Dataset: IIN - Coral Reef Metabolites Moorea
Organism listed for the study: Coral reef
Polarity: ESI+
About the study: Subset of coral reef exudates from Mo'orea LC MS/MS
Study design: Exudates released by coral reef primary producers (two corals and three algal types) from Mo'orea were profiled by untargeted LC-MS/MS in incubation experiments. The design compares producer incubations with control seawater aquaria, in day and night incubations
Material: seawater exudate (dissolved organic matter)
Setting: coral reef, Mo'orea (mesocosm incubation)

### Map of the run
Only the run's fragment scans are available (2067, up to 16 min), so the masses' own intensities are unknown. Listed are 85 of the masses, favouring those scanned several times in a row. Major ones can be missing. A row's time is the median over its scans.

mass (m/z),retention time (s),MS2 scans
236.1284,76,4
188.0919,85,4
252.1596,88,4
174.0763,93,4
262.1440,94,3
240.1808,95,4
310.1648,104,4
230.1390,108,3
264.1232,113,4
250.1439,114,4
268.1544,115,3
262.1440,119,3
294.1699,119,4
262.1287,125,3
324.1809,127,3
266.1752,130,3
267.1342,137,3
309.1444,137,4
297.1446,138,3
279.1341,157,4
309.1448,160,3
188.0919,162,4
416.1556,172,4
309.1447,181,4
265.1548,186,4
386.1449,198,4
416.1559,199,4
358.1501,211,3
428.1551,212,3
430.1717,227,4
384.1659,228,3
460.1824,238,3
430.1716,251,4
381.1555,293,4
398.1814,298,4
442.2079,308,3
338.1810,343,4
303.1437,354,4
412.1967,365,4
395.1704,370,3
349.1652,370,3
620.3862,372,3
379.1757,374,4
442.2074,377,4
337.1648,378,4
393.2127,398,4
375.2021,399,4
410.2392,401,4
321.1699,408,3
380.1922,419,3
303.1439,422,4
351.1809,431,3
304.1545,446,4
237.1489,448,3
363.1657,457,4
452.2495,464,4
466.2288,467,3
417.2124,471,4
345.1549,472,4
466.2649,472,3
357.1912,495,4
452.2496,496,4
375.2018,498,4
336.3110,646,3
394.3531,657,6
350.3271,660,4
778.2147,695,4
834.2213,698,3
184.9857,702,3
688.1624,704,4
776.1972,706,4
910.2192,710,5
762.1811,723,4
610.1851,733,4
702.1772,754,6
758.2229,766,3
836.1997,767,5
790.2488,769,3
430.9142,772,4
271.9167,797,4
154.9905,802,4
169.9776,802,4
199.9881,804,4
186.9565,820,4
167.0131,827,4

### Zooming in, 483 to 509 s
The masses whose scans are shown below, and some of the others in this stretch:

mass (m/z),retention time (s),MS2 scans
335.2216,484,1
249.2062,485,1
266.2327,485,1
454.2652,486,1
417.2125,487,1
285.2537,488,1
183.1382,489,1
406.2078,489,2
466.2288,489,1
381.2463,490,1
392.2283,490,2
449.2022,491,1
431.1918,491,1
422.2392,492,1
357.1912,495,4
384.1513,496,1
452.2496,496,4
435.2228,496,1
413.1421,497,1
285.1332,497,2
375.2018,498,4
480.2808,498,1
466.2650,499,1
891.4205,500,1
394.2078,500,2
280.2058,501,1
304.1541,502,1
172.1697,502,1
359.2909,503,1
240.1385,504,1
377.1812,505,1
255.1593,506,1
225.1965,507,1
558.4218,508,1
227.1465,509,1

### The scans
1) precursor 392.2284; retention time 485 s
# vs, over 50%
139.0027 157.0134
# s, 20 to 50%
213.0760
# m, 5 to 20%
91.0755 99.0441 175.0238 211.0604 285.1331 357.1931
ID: C18H34NO8+; most likely C18H30O8 as [M+NH4]+. No structure assigned. Class: Carboxylic acids and derivatives.
Peak formulas, by exact mass:
- m/z 91.0755 C4H11O2+
- m/z 99.0441 C5H7O2+
- m/z 157.0134 C6H5O5+
- m/z 175.0238 C6H7O6+
- m/z 211.0604 C10H11O5+
- m/z 213.0760 C10H13O5+

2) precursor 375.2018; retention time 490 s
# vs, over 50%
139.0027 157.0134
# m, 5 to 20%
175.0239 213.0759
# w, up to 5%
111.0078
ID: C18H31O8+; most likely C18H30O8 as [M+H]+. No structure assigned. Class: Carboxylic acids and derivatives.
Peak formulas, by exact mass:
- m/z 111.0078 C5H3O3+
- m/z 157.0134 C6H5O5+
- m/z 175.0239 C6H7O6+
- m/z 213.0759 C10H13O5+ (loss of C8H18O3)

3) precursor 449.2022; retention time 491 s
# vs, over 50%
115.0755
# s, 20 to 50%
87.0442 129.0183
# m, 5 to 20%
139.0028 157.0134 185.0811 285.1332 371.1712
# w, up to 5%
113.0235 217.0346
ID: The ion is C20H33O11+. Class: Carboxylic acids and derivatives.
Peak formulas, by exact mass:
- m/z 87.0442 C4H7O2+
- m/z 113.0235 C5H5O3+
- m/z 115.0755 C6H11O2+
- m/z 129.0183 C5H5O4+
- m/z 157.0134 C6H5O5+
- m/z 185.0811 C9H13O4+
- m/z 217.0346 C8H9O7+
- m/z 285.1332 C14H21O6+ (loss of C6H12O5)
- m/z 371.1712 C18H27O8+ (loss of C2H6O3)

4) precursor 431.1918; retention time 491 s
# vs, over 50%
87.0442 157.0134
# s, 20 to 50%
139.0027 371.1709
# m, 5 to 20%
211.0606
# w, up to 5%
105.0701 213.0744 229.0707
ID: The ion is C20H31O10+. Class: Carboxylic acids and derivatives.
Peak formulas, by exact mass:
- m/z 87.0442 C4H7O2+
- m/z 105.0701 C8H9+
- m/z 157.0134 C6H5O5+
- m/z 211.0606 C10H11O5+
- m/z 229.0707 C10H13O6+
- m/z 371.1709 C18H27O8+ (loss of C2H4O2)

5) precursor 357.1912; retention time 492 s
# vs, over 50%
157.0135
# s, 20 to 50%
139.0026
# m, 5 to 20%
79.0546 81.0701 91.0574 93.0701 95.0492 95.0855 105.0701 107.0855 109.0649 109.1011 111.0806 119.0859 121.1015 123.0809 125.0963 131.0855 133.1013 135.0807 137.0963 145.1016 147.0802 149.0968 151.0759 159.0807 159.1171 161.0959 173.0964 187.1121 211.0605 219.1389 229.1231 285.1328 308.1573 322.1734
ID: The ion is C18H29O7+.
Peak formulas, by exact mass:
- m/z 79.0546 C6H7+
- m/z 81.0701 C6H9+
- m/z 93.0701 C7H9+
- m/z 95.0492 C6H7O+
- m/z 95.0855 C7H11+
- m/z 105.0701 C8H9+
- m/z 107.0855 C8H11+
- m/z 109.0649 C7H9O+
- m/z 109.1011 C8H13+
- m/z 111.0806 C7H11O+
- m/z 119.0859 C9H11+
- m/z 121.1015 C9H13+
- m/z 123.0809 C8H11O+
- m/z 125.0963 C8H13O+
- m/z 131.0855 C10H11+
- m/z 133.1013 C10H13+
- m/z 135.0807 C9H11O+
- m/z 137.0963 C9H13O+
- m/z 145.1016 C11H13+
- m/z 147.0802 C10H11O+
- m/z 149.0968 C10H13O+
- m/z 151.0759 C9H11O2+
- m/z 157.0135 C6H5O5+
- m/z 159.0807 C11H11O+
- m/z 159.1171 C12H15+ (loss of C6H14O7)
- m/z 161.0959 C11H13O+ (loss of C7H16O6)
- m/z 173.0964 C12H13O+
- m/z 187.1121 C13H15O+
- m/z 211.0605 C10H11O5+ (loss of C8H18O2)
- m/z 219.1389 C14H19O2+ (loss of C4H10O5)
- m/z 229.1231 C15H17O2+
- m/z 285.1328 C14H21O6+ (loss of C4H8O)

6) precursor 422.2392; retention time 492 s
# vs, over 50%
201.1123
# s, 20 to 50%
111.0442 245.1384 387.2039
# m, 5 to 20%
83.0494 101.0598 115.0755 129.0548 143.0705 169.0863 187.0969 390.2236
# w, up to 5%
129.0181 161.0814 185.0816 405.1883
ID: C19H36NO9+; most likely C19H32O9 as [M+NH4]+. No structure assigned.
Peak formulas, by exact mass:
- m/z 83.0494 C5H7O+
- m/z 101.0598 C5H9O2+
- m/z 111.0442 C6H7O2+
- m/z 115.0755 C6H11O2+
- m/z 129.0181 C5H5O4+
- m/z 129.0548 C6H9O3+
- m/z 143.0705 C7H11O3+
- m/z 161.0814 C7H13O4+
- m/z 169.0863 C9H13O3+
- m/z 185.0816 C9H13O4+
- m/z 187.0969 C9H15O4+
- m/z 201.1123 C10H17O4+
- m/z 245.1384 C12H21O5+ (loss of C7H15NO4)

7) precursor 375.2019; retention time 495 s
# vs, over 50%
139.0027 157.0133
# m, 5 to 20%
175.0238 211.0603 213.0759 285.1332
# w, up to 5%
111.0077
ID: C18H31O8+; most likely C18H30O8 as [M+H]+. No structure assigned. Class: Carboxylic acids and derivatives.
Peak formulas, by exact mass:
- m/z 111.0077 C5H3O3+
- m/z 157.0133 C6H5O5+
- m/z 175.0238 C6H7O6+
- m/z 213.0759 C10H13O5+ (loss of C8H18O3)
- m/z 285.1332 C14H21O6+ (loss of C4H10O2)

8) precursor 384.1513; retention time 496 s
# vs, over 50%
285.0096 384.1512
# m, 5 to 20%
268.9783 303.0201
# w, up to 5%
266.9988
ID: Reads as siloxane background ion.

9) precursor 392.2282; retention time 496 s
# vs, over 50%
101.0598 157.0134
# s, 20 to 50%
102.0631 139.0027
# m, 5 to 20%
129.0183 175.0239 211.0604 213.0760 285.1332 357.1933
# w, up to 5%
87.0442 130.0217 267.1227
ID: Best ion formula, uncertain: C18H34NO8+.
Peak formulas, by exact mass:
- m/z 87.0442 C4H7O2+
- m/z 101.0598 C5H9O2+
- m/z 129.0183 C5H5O4+
- m/z 157.0134 C6H5O5+
- m/z 175.0239 C6H7O6+
- m/z 211.0604 C10H11O5+
- m/z 213.0760 C10H13O5+

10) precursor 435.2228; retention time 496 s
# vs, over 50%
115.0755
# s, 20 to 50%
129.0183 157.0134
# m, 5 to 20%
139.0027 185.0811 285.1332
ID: C20H35O10+; most likely C20H34O10 as [M+H]+. No structure assigned. Class: Carboxylic acids and derivatives.
Peak formulas, by exact mass:
- m/z 115.0755 C6H11O2+
- m/z 129.0183 C5H5O4+
- m/z 157.0134 C6H5O5+
- m/z 185.0811 C9H13O4+
- m/z 285.1332 C14H21O6+ (loss of C6H14O4)

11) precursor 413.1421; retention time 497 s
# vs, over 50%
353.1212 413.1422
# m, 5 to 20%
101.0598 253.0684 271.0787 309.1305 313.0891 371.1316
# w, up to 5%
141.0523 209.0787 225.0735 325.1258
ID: C17H26NaO10+; most likely C17H26O10 as [M+Na]+. No structure assigned. Class: Carboxylic acids and derivatives.
Peak formulas, by exact mass:
- m/z 101.0598 C5H9O2+
- m/z 141.0523 C5H10NaO3+
- m/z 209.0787 C9H14NaO4+
- m/z 225.0735 C9H14NaO5+ (loss of C8H12O5)
- m/z 253.0684 C10H14NaO6+ (loss of C7H12O4)
- m/z 271.0787 C10H16NaO7+ (loss of C7H10O3)
- m/z 309.1305 C14H22NaO6+ (loss of C3H4O4)
- m/z 313.0891 C12H18NaO8+ (loss of C5H8O2)
- m/z 325.1258 C14H22NaO7+ (loss of C3H4O3)
- m/z 353.1212 C15H22NaO8+ (loss of C2H4O2)
- m/z 371.1316 C15H24NaO9+ (loss of C2H2O)
- m/z 413.1422 C17H26NaO10+ precursor

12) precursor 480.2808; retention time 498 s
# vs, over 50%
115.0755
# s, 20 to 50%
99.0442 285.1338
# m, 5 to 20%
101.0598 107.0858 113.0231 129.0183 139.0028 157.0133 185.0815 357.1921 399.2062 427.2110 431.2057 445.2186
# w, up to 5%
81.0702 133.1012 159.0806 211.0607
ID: C22H42NO10+; most likely C22H38O10 as [M+NH4]+. No structure assigned.
Peak formulas, by exact mass:
- m/z 81.0702 C6H9+
- m/z 99.0442 C5H7O2+
- m/z 101.0598 C5H9O2+
- m/z 107.0858 C8H11+
- m/z 113.0231 C5H5O3+
- m/z 115.0755 C6H11O2+
- m/z 129.0183 C5H5O4+
- m/z 133.1012 C10H13+
- m/z 157.0133 C6H5O5+
- m/z 159.0806 C11H11O+
- m/z 185.0815 C9H13O4+
- m/z 211.0607 C10H11O5+

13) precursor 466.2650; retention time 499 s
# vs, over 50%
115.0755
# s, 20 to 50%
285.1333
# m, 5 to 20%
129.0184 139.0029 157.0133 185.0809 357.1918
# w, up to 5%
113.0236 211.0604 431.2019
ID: C21H40NO10+; most likely C21H36O10 as [M+NH4]+. No structure assigned. Class: Carboxylic acids and derivatives.
Peak formulas, by exact mass:
- m/z 113.0236 C5H5O3+
- m/z 115.0755 C6H11O2+
- m/z 129.0184 C5H5O4+
- m/z 157.0133 C6H5O5+
- m/z 185.0809 C9H13O4+
- m/z 211.0604 C10H11O5+
- m/z 357.1918 C18H29O7+

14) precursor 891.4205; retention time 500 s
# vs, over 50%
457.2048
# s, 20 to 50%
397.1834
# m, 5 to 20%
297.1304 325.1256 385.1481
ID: C40H68NaO20+; most likely C20H34O10 as [2M+Na]+. No structure assigned. Class: Carboxylic acids and derivatives. Another ion of the same compound would help confirm this.
Peak formulas, by exact mass:
- m/z 297.1304 C13H22NaO6+
- m/z 325.1256 C14H22NaO7+
- m/z 385.1481 C16H26NaO9+
- m/z 397.1834 C18H30NaO8+
- m/z 457.2048 C20H34NaO10+

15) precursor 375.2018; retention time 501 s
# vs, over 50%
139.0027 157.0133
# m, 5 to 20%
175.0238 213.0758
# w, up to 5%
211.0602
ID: C18H31O8+; most likely C18H30O8 as [M+H]+. No structure assigned. Class: Carboxylic acids and derivatives.
Peak formulas, by exact mass:
- m/z 157.0133 C6H5O5+
- m/z 175.0238 C6H7O6+
- m/z 213.0758 C10H13O5+ (loss of C8H18O3)

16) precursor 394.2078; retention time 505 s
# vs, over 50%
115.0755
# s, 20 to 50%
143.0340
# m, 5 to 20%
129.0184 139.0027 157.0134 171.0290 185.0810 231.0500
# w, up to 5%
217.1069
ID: C17H32NO9+; most likely C17H28O9 as [M+NH4]+. No structure assigned. Class: Carboxylic acids and derivatives.
Peak formulas, by exact mass:
- m/z 115.0755 C6H11O2+
- m/z 129.0184 C5H5O4+
- m/z 143.0340 C6H7O4+
- m/z 157.0134 C6H5O5+
- m/z 171.0290 C7H7O5+
- m/z 185.0810 C9H13O4+
- m/z 217.1069 C10H17O5+ (loss of C7H15NO4)

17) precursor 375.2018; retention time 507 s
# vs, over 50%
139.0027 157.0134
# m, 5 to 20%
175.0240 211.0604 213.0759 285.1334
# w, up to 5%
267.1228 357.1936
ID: C18H31O8+; most likely C18H30O8 as [M+H]+. No structure assigned. Class: Carboxylic acids and derivatives.
Peak formulas, by exact mass:
- m/z 157.0134 C6H5O5+
- m/z 175.0240 C6H7O6+
- m/z 213.0759 C10H13O5+ (loss of C8H18O3)
- m/z 285.1334 C14H21O6+ (loss of C4H10O2)

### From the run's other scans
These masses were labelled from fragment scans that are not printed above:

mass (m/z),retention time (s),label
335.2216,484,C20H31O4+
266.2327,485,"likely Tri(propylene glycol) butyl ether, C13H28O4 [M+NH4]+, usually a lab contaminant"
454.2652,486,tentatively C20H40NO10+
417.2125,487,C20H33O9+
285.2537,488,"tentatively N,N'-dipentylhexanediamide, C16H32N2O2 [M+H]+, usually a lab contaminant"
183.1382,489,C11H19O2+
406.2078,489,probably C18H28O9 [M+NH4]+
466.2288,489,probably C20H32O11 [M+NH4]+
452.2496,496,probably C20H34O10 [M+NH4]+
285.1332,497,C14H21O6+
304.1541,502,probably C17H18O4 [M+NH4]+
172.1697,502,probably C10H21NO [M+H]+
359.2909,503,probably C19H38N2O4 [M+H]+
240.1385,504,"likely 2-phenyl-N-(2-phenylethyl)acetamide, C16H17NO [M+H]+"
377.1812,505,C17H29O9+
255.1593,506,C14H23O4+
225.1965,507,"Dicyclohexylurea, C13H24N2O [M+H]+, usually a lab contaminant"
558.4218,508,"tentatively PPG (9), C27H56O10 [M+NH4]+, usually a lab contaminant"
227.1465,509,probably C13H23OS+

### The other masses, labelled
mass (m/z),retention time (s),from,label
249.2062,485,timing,"probably [M+H]+ of the molecule that gives 266.2327 (likely Tri(propylene glycol) butyl ether), usually a lab contaminant"
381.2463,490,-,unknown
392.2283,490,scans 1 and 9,probably C18H30O8 [M+NH4]+
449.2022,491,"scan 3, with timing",probably [M+H]+ of the molecule that gives 466.2288 (C20H32O11)
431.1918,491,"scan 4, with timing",probably [M+H-H2O]+ of the molecule that gives 466.2288 (C20H32O11)
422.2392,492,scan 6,probably C19H32O9 [M+NH4]+
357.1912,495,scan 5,C18H29O7+
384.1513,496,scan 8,probably a siloxane background ion
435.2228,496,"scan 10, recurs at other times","probably C20H34O10 [M+H]+ (perhaps background, or a peak's tail)"
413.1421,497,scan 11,probably C17H26O10 [M+Na]+
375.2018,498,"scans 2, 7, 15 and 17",probably C18H30O8 [M+H]+
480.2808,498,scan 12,probably C22H38O10 [M+NH4]+
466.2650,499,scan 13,probably C21H36O10 [M+NH4]+
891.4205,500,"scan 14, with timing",probably [2M+Na]+ of the molecule that gives 452.2496 (C20H34O10)
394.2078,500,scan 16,probably C17H28O9 [M+NH4]+
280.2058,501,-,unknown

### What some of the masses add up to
- At 485 s, 2 masses probably come from one molecule, likely Tri(propylene glycol) butyl ether (C13H28O4), usually a lab contaminant: 266.2327 [M+NH4]+ and 249.2062 [M+H]+.
- At 489 s, 3 masses probably come from one molecule, C20H32O11: 466.2288 [M+NH4]+, 449.2022 [M+H]+ and 431.1918 [M+H-H2O]+.
- At 496 s, 2 masses probably come from one molecule, C20H34O10: 452.2496 [M+NH4]+ and 891.4205 [2M+Na]+.